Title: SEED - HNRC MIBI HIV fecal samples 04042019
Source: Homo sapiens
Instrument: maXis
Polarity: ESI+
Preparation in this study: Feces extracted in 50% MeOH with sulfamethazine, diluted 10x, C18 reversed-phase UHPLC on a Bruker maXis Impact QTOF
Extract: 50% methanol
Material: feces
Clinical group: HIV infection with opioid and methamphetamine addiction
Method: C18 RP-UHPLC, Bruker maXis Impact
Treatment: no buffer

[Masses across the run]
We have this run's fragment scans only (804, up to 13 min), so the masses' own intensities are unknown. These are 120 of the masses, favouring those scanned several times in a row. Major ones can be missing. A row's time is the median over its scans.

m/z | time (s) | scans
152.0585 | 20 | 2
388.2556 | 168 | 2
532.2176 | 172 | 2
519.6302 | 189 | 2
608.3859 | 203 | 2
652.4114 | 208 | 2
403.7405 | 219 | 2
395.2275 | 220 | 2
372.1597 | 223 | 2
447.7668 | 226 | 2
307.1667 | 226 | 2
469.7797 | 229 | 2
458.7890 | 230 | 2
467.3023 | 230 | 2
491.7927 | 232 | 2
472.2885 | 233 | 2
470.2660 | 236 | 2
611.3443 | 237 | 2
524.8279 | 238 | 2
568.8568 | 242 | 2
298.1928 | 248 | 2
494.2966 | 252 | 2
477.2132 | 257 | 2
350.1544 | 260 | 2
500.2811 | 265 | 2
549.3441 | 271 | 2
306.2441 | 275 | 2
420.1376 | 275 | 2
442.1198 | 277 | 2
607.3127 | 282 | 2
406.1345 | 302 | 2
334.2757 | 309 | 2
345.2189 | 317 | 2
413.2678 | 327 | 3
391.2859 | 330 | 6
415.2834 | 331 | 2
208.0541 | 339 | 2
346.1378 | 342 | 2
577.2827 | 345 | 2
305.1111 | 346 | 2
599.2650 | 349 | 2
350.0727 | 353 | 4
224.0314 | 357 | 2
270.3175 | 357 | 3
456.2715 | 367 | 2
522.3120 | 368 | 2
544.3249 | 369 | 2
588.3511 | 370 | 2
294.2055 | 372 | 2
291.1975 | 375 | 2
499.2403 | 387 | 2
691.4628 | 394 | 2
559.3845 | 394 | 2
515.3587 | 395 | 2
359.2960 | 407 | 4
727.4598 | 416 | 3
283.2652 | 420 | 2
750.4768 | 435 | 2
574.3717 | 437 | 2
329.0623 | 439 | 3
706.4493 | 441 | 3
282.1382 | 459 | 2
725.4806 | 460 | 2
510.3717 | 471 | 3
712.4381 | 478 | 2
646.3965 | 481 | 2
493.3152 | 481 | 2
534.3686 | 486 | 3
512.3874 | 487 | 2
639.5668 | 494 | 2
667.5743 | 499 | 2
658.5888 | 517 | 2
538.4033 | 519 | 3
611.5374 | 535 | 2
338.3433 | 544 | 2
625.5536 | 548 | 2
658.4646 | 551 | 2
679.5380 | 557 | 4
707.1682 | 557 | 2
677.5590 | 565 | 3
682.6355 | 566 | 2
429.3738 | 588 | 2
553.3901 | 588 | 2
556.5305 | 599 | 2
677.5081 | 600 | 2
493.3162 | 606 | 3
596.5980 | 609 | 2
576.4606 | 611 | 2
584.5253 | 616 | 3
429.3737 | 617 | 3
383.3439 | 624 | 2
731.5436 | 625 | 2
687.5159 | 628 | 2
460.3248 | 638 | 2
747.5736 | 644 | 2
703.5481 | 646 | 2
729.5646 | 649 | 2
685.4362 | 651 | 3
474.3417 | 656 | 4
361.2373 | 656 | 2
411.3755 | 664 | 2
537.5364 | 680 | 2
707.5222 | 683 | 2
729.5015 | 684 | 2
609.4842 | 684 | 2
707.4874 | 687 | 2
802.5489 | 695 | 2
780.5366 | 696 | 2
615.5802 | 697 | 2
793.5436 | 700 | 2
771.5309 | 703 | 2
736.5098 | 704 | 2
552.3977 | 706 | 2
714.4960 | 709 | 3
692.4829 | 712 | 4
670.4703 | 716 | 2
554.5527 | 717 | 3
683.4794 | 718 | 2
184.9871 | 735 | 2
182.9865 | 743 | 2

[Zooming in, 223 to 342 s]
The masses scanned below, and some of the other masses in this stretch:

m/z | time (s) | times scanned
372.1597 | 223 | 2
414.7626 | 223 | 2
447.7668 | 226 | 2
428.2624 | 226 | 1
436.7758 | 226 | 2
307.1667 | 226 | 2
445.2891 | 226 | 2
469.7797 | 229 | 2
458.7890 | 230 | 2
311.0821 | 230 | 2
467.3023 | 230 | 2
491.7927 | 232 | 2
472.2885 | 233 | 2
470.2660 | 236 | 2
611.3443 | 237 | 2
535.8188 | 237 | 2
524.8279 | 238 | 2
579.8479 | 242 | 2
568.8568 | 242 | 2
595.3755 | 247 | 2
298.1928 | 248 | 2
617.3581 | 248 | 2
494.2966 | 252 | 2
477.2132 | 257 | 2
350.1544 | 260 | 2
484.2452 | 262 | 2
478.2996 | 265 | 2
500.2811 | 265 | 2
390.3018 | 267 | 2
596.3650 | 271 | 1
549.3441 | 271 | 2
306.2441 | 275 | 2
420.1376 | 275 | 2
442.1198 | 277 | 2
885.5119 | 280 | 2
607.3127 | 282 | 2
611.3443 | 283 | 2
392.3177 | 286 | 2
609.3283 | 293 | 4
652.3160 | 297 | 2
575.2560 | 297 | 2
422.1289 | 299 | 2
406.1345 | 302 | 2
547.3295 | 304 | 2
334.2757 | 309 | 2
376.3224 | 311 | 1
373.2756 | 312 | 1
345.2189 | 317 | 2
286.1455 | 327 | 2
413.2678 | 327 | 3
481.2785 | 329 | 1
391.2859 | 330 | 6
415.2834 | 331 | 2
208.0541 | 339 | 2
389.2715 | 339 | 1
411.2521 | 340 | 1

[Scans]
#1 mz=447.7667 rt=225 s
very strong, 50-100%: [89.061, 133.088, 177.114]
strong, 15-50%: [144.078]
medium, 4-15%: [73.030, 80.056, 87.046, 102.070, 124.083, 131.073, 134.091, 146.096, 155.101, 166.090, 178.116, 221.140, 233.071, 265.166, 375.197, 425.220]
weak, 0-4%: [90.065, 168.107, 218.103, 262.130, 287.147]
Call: Fragments with one fitting formula: 89.061 C4H9O2+, 87.046 C4H7O2+, 73.030 C3H5O2+.

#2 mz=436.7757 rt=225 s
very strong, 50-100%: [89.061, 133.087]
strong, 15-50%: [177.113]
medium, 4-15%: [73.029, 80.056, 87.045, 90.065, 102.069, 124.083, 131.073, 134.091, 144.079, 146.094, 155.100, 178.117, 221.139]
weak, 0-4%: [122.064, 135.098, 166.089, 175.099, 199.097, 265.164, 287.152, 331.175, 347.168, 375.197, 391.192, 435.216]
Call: Fragments with one fitting formula: 89.061 C4H9O2+, 87.045 C4H7O2+, 73.029 C3H5O2+.

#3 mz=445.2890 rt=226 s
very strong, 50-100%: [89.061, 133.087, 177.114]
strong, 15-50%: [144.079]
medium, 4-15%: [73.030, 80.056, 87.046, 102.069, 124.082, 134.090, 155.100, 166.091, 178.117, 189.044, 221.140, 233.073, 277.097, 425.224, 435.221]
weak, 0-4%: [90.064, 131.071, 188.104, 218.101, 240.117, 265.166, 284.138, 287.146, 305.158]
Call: Fragments with one fitting formula: 89.061 C4H9O2+, 87.046 C4H7O2+, 73.030 C3H5O2+.

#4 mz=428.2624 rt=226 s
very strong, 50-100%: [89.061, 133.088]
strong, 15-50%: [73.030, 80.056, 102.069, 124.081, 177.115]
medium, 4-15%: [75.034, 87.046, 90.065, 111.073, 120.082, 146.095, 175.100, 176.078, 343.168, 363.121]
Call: Fragments with one fitting formula: 120.082 C8H10N+, 89.061 C4H9O2+, 87.046 C4H7O2+, 73.030 C3H5O2+.

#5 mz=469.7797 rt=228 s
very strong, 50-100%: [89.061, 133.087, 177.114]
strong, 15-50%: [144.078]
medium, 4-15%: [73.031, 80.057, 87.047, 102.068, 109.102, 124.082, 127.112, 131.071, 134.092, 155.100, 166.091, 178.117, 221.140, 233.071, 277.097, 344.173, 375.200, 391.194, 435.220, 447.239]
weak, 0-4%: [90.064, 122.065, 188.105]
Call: Fragments with one fitting formula: 109.102 C8H13+, 89.061 C4H9O2+.

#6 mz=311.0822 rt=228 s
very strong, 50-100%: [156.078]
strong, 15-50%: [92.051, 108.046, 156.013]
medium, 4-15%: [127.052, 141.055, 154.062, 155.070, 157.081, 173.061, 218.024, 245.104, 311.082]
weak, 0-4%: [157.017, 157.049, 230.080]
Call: Peaks explained: 156.078 C6H10N3O2+, 156.013 C6H6NO2S+, 108.046 C6H6NO+, 92.051 C6H6N+. Likely Sulfadimethoxine, COc1cc(NS(=O)(=O)c2ccc(N)cc2)nc(OC)n1 (C12H14N4O4S, [M+H]+).
Chance of each structure for C12H14N4O4S [M+H]+:
- 79% Sulfadimethoxine, COc1cc(NS(=O)(=O)c2ccc(N)cc2)nc(OC)n1
- 9% sulphamoprine, COc1cc(OC)nc(NS(=O)(=O)c2ccc(N)cc2)n1
- 5% Sulfadoxine, COc1ncnc(NS(=O)(=O)c2ccc(N)cc2)c1OC
- 7% other

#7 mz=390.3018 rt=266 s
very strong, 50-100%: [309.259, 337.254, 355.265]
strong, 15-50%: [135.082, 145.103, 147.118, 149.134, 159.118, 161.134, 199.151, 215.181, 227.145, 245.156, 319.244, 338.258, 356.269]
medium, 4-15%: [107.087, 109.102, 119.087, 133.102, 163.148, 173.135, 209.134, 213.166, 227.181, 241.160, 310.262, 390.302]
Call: Assigned product ions: 355.265 C24H35O2+, 337.254 C24H33O+, 309.259 C23H33+, 245.156 C16H21O2+, 147.118 C11H15+, 145.103 C11H13+. Composition C24H40NO3+; not identified further. Likely class: Steroids and steroid derivatives.
Chance of each structure:
- 7% CC(CCC(=O)O)C1CCC2C3=CCC4CCCCC4(C)C3CC(=O)C21C as [M+NH4]+ (in silico)
- 3% CC(CCC(=O)O)C1CCC2C3CCC4CC(N)CCC4(C)C3CC(=O)C12C as [M+H]+ (in silico)
- 90% other

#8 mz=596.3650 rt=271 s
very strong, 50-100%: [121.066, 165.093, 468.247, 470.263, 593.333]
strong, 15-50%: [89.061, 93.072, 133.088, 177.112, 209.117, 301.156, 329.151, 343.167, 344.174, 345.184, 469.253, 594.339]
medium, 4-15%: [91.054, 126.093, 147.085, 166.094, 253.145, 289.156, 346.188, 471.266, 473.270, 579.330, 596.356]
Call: Fragment formulas: 468.247 C20H38NO11+, 121.066 C8H9O+. Composition C28H54NO12+; not identified further. Likely class: Phenol ethers.

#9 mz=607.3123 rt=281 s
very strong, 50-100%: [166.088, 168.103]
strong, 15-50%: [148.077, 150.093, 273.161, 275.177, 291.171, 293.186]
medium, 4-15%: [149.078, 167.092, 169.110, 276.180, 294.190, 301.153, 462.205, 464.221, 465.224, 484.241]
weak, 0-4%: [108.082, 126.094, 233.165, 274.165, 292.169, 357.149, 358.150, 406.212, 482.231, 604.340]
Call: C33H43N4O7+; most likely C33H42N4O7 as [M+H]+. No structure assigned. Likely class: Tetrapyrroles and derivatives. A better scan would help confirm this.

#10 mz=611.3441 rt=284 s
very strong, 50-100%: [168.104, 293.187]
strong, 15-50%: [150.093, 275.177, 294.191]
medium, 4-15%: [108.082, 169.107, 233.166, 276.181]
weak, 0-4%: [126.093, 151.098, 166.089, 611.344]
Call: Assigned ions: 275.177 C16H23N2O2+, 168.104 C9H14NO2+, 150.093 C9H12NO+, 108.082 C7H10N+. Best ion formula, uncertain: C33H47N4O7+. Likely class: Tetrapyrroles and derivatives.

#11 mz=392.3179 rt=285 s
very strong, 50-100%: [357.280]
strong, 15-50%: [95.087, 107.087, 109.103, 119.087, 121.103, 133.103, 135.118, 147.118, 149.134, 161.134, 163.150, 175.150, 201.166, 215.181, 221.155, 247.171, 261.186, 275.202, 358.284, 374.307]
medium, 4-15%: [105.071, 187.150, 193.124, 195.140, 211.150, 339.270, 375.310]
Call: Assigned product ions: 374.307 C24H40NO2+, 357.280 C24H37O2+, 215.181 C16H23+, 161.134 C12H17+, 147.118 C11H15+, 135.118 C10H15+. [M+H]+ of C24H41NO3; a weak lead is CC(CCC(=O)O)C1CCC2C3C(O)CC4CC(N)CCC4(C)C3CCC12C or something close to it.
Chance of each structure for C24H41NO3 [M+H]+:
- 12% CC(CCC(=O)O)C1CCC2C3C(O)CC4CC(N)CCC4(C)C3CCC12C
- 8% CC(CCC(=O)O)C1CCC2C3CCC4CC(N)CCC4(C)C3CC(O)C12C
- 80% other

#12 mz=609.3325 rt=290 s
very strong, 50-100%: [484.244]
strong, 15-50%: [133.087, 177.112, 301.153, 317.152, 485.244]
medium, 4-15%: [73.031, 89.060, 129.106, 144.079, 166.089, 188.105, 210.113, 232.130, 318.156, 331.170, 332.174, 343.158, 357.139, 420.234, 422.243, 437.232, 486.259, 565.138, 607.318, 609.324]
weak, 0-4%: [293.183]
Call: Fragments: 317.152 C17H21N2O4+, 301.153 C12H21N4O5+. Best ion formula, uncertain: C33H45N4O7+.

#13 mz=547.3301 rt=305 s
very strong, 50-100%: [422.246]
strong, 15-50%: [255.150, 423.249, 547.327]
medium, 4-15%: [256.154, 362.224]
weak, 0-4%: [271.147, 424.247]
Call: Peaks explained: 422.246 C25H32N3O3+, 255.150 C16H19N2O+. C32H43N4O4+; most likely C32H42N4O4 as [M+H]+. No structure assigned. Likely class: Tetrapyrroles and derivatives.

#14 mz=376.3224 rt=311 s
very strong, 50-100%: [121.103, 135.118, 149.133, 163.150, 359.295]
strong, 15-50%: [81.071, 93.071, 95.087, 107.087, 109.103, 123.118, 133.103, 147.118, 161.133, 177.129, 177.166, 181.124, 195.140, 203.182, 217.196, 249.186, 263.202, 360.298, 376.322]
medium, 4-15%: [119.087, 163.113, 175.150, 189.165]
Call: Fragments: 359.295 C24H39O2+, 163.150 C12H19+, 149.133 C11H17+, 135.118 C10H15+. Composition C24H42NO2+; not identified further. Likely class: Steroids and steroid derivatives.

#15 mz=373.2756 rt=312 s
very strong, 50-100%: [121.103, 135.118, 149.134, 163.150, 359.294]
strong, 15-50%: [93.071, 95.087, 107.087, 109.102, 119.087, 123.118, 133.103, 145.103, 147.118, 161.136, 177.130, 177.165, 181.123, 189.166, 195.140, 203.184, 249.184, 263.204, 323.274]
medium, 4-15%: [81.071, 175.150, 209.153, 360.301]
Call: Fragment formulas: 163.150 C12H19+, 149.134 C11H17+, 135.118 C10H15+, 121.103 C9H13+, 107.087 C8H11+, 95.087 C7H11+. Composition C24H37O3+; not identified further. Likely class: Steroids and steroid derivatives.

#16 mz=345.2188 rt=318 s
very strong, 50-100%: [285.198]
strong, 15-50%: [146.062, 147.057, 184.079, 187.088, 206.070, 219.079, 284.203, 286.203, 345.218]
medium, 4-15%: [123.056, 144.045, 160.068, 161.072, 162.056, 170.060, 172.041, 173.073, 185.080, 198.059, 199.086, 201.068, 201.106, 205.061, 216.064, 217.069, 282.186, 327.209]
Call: Precursor loses C2H4O2 to 285.198. Fragments: 285.198 C18H25N2O+, 146.062 C9H8NO+. C20H29N2O3+; most likely C20H28N2O3 as [M+H]+. No structure assigned.

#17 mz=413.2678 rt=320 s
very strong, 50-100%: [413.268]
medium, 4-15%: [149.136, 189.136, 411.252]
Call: Best ion formula, uncertain: C24H38NaO4+.

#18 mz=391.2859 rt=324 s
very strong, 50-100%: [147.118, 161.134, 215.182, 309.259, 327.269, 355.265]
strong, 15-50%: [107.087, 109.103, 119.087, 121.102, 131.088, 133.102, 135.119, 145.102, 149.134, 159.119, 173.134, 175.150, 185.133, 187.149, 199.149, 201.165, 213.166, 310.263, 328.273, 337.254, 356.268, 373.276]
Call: Assigned product ions: 355.265 C24H35O2+, 309.259 C23H33+. Neutral formula C24H38O4 ([M+H]+); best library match 12-Ketolithocholic acid, SMILES CC(CCC(=O)O)C1CCC2C3CCC4CC(O)CCC4(C)C3CC(=O)C12C.

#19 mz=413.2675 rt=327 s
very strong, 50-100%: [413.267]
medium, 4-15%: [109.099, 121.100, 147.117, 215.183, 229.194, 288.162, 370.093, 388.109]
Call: Appears at about the same time as scan 18, and together they fit one molecule, C24H38O4, as [M+H]+ there and [M+Na]+ here. That would make the ion C24H38NaO4+.
Chance of each structure for C24H38O4 [M+Na]+:
- 18% Apocholic acid, CC(CCC(=O)O)C1CCC2=C3CCC4CC(O)CCC4(C)C3CC(O)C21C
- 4% 3alpha,7alpha-Dihydroxy-5beta-chol-16-en-24-oic Acid, CC(CCC(=O)O)C1=CCC2C3C(O)CC4CC(O)CCC4(C)C3CCC12C
- 3% 3alpha,12beta-Dihydroxy-5beta-chol-6-en-24-oic Acid, CC(CCC(=O)O)C1CCC2C3C=CC4CC(O)CCC4(C)C3CC(O)C12C
- 75% other

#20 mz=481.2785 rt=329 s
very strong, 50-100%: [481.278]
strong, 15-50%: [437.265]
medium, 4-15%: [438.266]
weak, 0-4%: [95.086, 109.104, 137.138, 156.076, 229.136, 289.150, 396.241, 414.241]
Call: Composition C24H42NaO8+; not identified further. This ion alone may not settle the call.

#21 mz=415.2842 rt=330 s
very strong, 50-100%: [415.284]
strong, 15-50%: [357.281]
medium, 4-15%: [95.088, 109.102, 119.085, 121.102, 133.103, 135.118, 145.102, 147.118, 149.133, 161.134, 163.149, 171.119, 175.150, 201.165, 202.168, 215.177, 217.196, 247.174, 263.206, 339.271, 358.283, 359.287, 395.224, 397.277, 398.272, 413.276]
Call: Precursor loses H2O to 397.277. Peaks explained: 175.150 C13H19+, 161.134 C12H17+, 149.133 C11H17+. [M+Na]+ of C24H40O4; probably ChenoDeoxyCholic acid, CC(CCC(=O)O)C1CCC2C3C(O)CC4CC(O)CCC4(C)C3CCC12C or a near isomer. Likely class: Steroids and steroid derivatives.

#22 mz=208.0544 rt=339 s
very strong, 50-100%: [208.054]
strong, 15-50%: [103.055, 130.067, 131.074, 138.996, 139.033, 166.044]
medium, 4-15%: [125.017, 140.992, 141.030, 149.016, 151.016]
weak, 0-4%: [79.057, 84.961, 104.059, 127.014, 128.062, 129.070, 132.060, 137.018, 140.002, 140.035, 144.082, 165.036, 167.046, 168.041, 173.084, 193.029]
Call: Assigned ions: 139.033 C8H8Cl+, 138.996 C7H4ClO+. C11H11ClNO+; most likely C11H10ClNO as [M+H]+. No structure assigned.

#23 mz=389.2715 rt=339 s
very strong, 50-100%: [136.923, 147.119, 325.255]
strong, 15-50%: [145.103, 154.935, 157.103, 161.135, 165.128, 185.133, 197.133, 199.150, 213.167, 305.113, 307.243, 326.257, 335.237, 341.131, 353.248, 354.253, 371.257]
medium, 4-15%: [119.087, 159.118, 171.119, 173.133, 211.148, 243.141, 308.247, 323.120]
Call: Precursor loses CH2O2 + H2O to 325.255. Assigned product ions: 325.255 C23H33O+, 147.119 C11H15+, 145.103 C11H13+. Tentatively 3,12-Diketocholanic acid, CC(CCC(=O)O)C1CCC2C3CCC4CC(=O)CCC4(C)C3CC(=O)C12C (C24H36O4, [M+H]+). Likely class: Steroids and steroid derivatives.
Chance of each structure for C24H36O4 [M+H]+:
- 65% 3,12-Diketocholanic acid, CC(CCC(=O)O)C1CCC2C3CCC4CC(=O)CCC4(C)C3CC(=O)C12C
- 3% 7,12-Dioxo-5beta-cholan-24-oic acid, CC(CCC(=O)O)C1CCC2C3C(=O)CC4CCCCC4(C)C3CC(=O)C12C
- 32% other

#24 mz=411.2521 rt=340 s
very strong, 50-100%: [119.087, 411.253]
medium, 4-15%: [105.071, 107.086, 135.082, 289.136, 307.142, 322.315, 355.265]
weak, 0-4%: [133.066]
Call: Elutes with scan 23, and the two masses fit one molecule, C24H36O4, as [M+H]+ there and [M+Na]+ here. Tentatively 3,12-Diketocholanic acid, CC(CCC(=O)O)C1CCC2C3CCC4CC(=O)CCC4(C)C3CC(=O)C12C (C24H36O4, [M+Na]+). A better scan would help confirm this.
Chance of each structure for C24H36O4 [M+Na]+:
- 52% 3,12-Diketocholanic acid, CC(CCC(=O)O)C1CCC2C3CCC4CC(=O)CCC4(C)C3CC(=O)C12C
- 9% 3,7-Diketocholanic acid, CC(CCC(=O)O)C1CCC2C3C(=O)CC4CC(=O)CCC4(C)C3CCC12C
- 7% 3,6-Diketocholanic acid, CC(CCC(=O)O)C1CCC2C3CC(=O)C4CC(=O)CCC4(C)C3CCC12C
- 32% other

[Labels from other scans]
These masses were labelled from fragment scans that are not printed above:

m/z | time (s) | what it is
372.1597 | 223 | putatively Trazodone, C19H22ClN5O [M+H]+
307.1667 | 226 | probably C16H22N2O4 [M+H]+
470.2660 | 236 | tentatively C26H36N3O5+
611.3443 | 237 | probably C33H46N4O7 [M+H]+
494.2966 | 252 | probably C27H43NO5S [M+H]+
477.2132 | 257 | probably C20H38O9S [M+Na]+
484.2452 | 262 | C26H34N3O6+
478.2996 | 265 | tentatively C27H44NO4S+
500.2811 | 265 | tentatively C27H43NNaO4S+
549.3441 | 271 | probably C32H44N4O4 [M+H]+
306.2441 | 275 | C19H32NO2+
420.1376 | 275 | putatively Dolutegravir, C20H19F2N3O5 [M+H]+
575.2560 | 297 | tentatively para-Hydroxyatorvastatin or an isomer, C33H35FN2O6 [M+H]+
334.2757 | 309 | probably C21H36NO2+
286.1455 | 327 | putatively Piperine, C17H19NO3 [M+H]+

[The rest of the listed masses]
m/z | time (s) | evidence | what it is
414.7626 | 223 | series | likely an ethoxylated polymer, one of a series with steps of C2H4O
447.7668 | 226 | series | likely an ethoxylated polymer, one of a series with steps of C2H4O
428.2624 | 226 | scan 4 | unknown
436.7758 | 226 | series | likely an ethoxylated polymer, one of a series with steps of C2H4O
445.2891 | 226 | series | likely an ethoxylated polymer, one of a series with steps of C2H4O
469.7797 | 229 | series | likely an ethoxylated polymer, one of a series with steps of C2H4O
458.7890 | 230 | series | likely an ethoxylated polymer, one of a series with steps of C2H4O
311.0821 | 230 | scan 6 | likely Sulfadimethoxine, C12H14N4O4S [M+H]+, often an added standard
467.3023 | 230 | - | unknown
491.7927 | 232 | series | likely an ethoxylated polymer, one of a series with steps of C2H4O
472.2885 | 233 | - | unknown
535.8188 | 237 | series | likely an ethoxylated polymer, one of a series with steps of C2H4O
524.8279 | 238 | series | likely an ethoxylated polymer, one of a series with steps of C2H4O
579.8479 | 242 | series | likely an ethoxylated polymer, one of a series with steps of C2H4O
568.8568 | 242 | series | likely an ethoxylated polymer, one of a series with steps of C2H4O
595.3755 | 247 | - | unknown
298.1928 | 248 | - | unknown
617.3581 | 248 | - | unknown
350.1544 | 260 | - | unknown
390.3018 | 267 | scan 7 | C24H40NO3+
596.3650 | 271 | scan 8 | C28H54NO12+
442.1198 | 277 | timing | probably [M+Na]+ of the molecule that gives 420.1376 (putatively Dolutegravir)
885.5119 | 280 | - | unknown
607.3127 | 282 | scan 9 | probably C33H42N4O7 [M+H]+
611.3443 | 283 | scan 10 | tentatively C33H47N4O7+
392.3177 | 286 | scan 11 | tentatively CC(CCC(=O)O)C1CCC2C3C(O)CC4CC(N)CCC4(C)C3CCC12C or an isomer, C24H41NO3 [M+H]+
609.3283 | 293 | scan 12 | tentatively C33H45N4O7+
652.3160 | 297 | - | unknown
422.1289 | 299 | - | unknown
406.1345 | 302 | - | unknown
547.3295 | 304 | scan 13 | probably C32H42N4O4 [M+H]+
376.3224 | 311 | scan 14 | C24H42NO2+
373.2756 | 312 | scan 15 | C24H37O3+
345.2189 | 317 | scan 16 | probably C20H28N2O3 [M+H]+
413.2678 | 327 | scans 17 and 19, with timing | probably [M+Na]+ of the molecule that gives 391.2859 (putatively 12-Ketolithocholic acid)
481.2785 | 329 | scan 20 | probably C24H42NaO8+
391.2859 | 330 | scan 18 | putatively 12-Ketolithocholic acid, C24H38O4 [M+H]+
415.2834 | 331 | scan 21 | likely ChenoDeoxyCholic acid or an isomer, C24H40O4 [M+Na]+
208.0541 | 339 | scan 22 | probably C11H10ClNO [M+H]+
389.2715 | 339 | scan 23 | tentatively 3,12-Diketocholanic acid, C24H36O4 [M+H]+
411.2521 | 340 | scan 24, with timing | probably [M+Na]+ of the molecule that gives 389.2715 (tentatively 3,12-Diketocholanic acid)

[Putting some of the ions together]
- At 275 s, 2 masses probably come from one molecule, putatively Dolutegravir (C20H19F2N3O5): 420.1376 [M+H]+ and 442.1198 [M+Na]+.
- At 330 s, 2 masses probably come from one molecule, putatively 12-Ketolithocholic acid (C24H38O4): 391.2859 [M+H]+ and 413.2678 [M+Na]+.
- At 339 s, 2 masses probably come from one molecule, tentatively 3,12-Diketocholanic acid (C24H36O4): 389.2715 [M+H]+ and 411.2521 [M+Na]+.